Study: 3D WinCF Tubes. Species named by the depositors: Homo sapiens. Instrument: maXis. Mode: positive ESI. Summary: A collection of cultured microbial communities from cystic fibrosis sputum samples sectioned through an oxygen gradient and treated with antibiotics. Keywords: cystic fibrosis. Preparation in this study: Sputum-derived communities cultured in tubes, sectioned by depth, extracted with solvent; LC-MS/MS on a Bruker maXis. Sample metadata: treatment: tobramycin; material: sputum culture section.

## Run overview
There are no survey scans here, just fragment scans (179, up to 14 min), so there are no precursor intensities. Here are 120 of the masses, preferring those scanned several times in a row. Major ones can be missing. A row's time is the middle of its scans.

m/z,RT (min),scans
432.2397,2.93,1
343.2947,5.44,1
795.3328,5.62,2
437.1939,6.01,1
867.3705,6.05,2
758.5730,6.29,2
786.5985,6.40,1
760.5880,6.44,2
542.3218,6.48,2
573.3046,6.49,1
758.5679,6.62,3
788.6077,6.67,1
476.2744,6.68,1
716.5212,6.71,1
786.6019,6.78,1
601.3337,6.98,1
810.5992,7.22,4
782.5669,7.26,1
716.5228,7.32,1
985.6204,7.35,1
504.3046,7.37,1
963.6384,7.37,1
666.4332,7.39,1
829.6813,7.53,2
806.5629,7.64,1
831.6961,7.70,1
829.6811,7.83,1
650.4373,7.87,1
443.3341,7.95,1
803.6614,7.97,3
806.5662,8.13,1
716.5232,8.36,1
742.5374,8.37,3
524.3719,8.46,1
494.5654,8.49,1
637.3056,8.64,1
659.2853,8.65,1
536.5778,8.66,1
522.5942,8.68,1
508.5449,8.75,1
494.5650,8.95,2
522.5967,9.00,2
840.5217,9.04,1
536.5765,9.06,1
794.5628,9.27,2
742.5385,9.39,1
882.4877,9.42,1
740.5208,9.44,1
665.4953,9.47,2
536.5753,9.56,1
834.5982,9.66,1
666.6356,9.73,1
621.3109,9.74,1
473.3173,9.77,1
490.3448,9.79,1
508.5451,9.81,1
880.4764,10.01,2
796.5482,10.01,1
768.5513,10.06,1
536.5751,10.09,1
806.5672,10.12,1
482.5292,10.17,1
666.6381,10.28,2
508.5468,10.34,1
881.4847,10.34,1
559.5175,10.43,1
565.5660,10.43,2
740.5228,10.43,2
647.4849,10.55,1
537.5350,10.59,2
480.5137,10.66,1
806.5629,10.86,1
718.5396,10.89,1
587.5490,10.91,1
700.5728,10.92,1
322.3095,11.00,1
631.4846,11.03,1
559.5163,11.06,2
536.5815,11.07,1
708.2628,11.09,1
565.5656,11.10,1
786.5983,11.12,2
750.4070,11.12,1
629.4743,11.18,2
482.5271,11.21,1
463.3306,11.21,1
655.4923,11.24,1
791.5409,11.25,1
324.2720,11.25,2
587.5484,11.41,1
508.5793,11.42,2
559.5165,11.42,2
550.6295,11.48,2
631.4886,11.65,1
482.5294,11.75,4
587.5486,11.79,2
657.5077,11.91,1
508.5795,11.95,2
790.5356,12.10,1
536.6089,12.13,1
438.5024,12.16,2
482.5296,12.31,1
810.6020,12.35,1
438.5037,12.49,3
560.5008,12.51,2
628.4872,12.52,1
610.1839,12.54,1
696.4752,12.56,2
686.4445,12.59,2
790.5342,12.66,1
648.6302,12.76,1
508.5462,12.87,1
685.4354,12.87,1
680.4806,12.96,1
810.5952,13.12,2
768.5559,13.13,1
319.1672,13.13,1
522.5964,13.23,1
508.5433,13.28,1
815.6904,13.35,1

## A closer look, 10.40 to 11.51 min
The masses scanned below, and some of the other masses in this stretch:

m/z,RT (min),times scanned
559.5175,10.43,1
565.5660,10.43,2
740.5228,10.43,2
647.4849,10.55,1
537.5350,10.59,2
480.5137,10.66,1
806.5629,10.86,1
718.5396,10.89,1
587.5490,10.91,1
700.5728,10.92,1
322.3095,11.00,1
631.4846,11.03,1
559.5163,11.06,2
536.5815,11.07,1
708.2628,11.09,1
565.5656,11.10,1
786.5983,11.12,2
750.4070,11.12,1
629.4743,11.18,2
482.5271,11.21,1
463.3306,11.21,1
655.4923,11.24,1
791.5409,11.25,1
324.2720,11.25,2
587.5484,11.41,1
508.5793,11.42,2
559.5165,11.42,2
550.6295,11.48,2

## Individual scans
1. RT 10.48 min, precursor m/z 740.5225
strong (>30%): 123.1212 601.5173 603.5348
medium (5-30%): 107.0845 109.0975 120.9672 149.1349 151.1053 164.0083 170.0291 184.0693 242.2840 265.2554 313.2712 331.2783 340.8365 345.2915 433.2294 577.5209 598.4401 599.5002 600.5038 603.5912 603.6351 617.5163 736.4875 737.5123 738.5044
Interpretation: Tentative composition C41H75NO8P+. Confidence 0.82. Class: Glycerophospholipids. A better scan would help confirm this.
Peaks:
- 107.0845 C8H11+
- 120.9672 C2H2O4P+
- 242.2840 C16H36N+
- 313.2712 C19H37O3+
- 598.4401 C30H65NO8P+
- 599.5002 C39H67O4+
- 601.5173 C39H69O4+
- 603.5348 C39H71O4+
- 617.5163 C39H69O5+

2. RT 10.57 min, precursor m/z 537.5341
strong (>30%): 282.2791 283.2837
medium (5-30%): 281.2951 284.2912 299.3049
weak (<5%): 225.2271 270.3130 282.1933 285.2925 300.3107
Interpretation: Tentatively N-[2-(hexadecanoylamino)ethyl]hexadecanamide, CCCCCCCCCCCCCCCC(=O)NCCNC(=O)CCCCCCCCCCCCCCC or a related isomer (C34H68N2O2, [M+H]+). Confidence 0.63. Class: Fatty Acyls.
Peaks:
- 270.3130 C18H40N+
- 281.2951 C18H37N2+
- 282.2791 C18H36NO+
- 299.3049 C18H39N2O+

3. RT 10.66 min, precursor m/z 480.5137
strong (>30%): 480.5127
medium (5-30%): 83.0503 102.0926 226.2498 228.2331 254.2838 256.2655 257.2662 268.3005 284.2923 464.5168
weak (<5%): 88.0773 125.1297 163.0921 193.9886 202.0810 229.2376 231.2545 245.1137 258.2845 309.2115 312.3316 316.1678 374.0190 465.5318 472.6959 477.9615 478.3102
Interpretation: Tentative composition C32H66NO+. A better scan would help confirm this.

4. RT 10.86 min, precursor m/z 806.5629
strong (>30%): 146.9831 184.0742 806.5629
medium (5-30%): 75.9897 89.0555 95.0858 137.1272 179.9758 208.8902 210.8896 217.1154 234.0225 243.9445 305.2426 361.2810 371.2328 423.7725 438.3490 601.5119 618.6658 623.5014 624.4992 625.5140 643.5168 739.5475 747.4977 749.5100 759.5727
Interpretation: A weak lead: PC 38:6, C46H80NO8P, [M+H]+. A better scan would help confirm this. Confidence 0.67.
Peaks:
- 95.0858 C7H11+
- 146.9831 C4H4O4P+
- 747.4977 C43H72O8P+ loss of C3H9N
- 749.5100 C43H74O8P+ loss of C3H7N
- 806.5629 C46H81NO8P+ precursor

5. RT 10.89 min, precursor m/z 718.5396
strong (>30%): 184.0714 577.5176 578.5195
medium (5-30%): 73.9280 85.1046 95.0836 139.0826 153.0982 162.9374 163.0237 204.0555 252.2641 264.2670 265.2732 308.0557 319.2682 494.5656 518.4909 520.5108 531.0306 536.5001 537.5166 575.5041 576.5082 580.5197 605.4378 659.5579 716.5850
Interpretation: Tentative composition C39H77NO8P+. Confidence 0.81. Class: Glycerophospholipids.
Peaks:
- 264.2670 C18H34N+
- 494.5656 C34H72N+
- 518.4909 C34H64NO2+
- 536.5001 C34H66NO3+
- 575.5041 C37H67O4+
- 576.5082 C33H71NO4P+
- 577.5176 C37H69O4+

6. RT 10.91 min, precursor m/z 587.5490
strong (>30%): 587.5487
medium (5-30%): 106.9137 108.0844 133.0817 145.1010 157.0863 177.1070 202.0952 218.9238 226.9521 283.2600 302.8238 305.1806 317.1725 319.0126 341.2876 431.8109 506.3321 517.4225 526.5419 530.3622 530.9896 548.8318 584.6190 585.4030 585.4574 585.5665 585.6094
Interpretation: Tentative composition C36H72N2NaO2+. This ion alone may not settle the call.

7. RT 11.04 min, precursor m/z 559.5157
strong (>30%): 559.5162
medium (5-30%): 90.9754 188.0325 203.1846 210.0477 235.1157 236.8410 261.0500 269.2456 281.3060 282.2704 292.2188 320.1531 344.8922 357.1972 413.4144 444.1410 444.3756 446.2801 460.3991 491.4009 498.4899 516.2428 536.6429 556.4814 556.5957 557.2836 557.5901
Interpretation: The ion is C34H68N2NaO2+. This ion alone may not settle the call.

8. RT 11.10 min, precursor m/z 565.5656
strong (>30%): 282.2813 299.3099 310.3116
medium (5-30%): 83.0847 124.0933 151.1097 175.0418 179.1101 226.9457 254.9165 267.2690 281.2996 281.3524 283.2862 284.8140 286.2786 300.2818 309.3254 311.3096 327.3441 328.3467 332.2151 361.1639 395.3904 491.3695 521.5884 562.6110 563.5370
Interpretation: The ion is C36H73N2O2+. A better scan would help confirm this.

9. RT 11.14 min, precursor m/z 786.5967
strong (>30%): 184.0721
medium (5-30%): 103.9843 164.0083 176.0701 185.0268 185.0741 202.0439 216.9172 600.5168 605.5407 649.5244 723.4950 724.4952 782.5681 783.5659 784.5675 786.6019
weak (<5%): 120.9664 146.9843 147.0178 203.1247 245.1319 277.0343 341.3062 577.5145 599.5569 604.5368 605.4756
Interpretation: Tentative composition C44H85NO8P+. Confidence 0.74. Class: Glycerophospholipids.
Peaks:
- 146.9843 C4H4O4P+
- 176.0701 C10H10NO2+
- 245.1319 C19H17+
- 577.5145 C37H69O4+
- 599.5569 C37H75O5+
- 604.5368 C35H75NO4P+
- 786.6019 C44H85NO8P+ precursor

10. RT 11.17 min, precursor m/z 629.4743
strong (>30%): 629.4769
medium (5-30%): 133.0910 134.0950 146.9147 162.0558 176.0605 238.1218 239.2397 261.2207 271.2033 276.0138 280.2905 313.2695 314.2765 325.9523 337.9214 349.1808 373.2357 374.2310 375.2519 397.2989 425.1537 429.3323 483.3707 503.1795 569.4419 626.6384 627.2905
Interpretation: Tentative composition C37H66NaO6+. This ion alone may not settle the call.

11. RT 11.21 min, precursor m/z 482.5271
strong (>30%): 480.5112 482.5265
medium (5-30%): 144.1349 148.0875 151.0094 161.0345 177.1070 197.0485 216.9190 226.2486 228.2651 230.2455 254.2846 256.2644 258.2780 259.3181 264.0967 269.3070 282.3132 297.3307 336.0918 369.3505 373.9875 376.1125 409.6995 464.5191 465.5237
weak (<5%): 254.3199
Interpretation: The ion is C32H68NO+. A better scan would help confirm this.

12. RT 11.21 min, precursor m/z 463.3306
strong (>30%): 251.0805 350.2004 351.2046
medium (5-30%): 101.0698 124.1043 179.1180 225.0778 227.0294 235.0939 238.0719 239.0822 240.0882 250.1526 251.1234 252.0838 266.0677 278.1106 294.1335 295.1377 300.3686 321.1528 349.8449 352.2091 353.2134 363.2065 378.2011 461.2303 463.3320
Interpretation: Tentatively 1,4-bis(octylamino)anthracene-9,10-dione, CCCCCCCCNc1ccc(NCCCCCCCC)c2c1C(=O)c1ccccc1C2=O or a related isomer (C30H42N2O2, [M+H]+). Confidence 0.52. Class: Anthracenes.
Peaks:
- 101.0698 C4H9N2O+
- 179.1180 C10H15N2O+
- 239.0822 C14H11N2O2+
- 251.0805 C15H11N2O2+
- 351.2046 C22H27N2O2+
- 363.2065 C23H27N2O2+
- 463.3320 C30H43N2O2+ precursor

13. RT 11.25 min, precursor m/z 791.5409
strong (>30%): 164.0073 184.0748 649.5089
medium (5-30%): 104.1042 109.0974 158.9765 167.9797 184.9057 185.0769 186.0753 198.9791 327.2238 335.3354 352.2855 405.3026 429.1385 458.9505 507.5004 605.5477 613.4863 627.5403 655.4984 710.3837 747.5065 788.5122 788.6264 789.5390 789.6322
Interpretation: Tentative composition C45H77NO8P+. The selected precursor is its M+1 isotope peak.

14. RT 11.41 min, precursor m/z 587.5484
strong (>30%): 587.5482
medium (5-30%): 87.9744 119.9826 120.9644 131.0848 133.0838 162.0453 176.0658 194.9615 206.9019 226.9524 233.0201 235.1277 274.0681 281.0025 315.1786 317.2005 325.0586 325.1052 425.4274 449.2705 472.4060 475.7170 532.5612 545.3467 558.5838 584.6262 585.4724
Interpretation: Tentative composition C36H72N2NaO2+. This ion alone may not settle the call.

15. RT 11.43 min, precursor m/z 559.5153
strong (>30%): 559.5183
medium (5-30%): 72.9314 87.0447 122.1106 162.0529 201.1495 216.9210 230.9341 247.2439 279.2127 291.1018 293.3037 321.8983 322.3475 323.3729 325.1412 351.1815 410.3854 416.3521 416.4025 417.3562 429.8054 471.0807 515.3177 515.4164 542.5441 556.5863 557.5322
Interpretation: Tentative composition C34H68N2NaO2+. This ion alone may not settle the call.

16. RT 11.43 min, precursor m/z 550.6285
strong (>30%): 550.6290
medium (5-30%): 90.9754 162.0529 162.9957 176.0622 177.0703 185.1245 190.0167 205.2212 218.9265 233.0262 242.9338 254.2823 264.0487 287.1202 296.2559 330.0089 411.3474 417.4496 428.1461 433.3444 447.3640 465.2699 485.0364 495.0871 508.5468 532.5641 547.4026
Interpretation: Tentative composition C38H80N+. Much of the strong signal is not assigned to this ion.

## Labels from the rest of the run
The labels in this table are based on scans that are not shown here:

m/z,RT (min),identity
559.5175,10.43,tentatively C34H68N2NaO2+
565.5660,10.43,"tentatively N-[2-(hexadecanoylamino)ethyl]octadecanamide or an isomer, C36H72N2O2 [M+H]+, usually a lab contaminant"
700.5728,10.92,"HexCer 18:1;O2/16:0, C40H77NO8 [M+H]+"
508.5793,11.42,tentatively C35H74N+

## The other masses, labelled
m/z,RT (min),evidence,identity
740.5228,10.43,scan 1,tentatively C41H75NO8P+
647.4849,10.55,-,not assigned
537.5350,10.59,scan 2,"tentatively N-[2-(hexadecanoylamino)ethyl]hexadecanamide or an isomer, C34H68N2O2 [M+H]+, usually a lab contaminant"
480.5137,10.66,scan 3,tentatively C32H66NO+
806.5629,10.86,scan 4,"tentatively PC 38:6, C46H80NO8P [M+H]+"
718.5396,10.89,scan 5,tentatively C39H77NO8P+
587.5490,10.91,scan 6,tentatively C36H72N2NaO2+
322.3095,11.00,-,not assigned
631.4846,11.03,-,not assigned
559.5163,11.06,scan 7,probably C34H68N2NaO2+
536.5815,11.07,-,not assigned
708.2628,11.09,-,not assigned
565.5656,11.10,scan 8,probably C36H73N2O2+
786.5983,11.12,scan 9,tentatively C44H85NO8P+
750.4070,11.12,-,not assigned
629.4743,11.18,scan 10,tentatively C37H66NaO6+
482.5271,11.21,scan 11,probably C32H68NO+
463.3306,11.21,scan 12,"tentatively 1,4-bis(octylamino)anthracene-9,10-dione or an isomer, C30H42N2O2 [M+H]+, usually a lab contaminant"
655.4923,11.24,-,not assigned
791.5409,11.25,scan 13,perhaps an isotope peak of C45H77NO8P+
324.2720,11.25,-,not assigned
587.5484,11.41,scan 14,tentatively C36H72N2NaO2+
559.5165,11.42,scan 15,tentatively C34H68N2NaO2+
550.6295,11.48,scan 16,tentatively C38H80N+ (the spectrum may be mixed)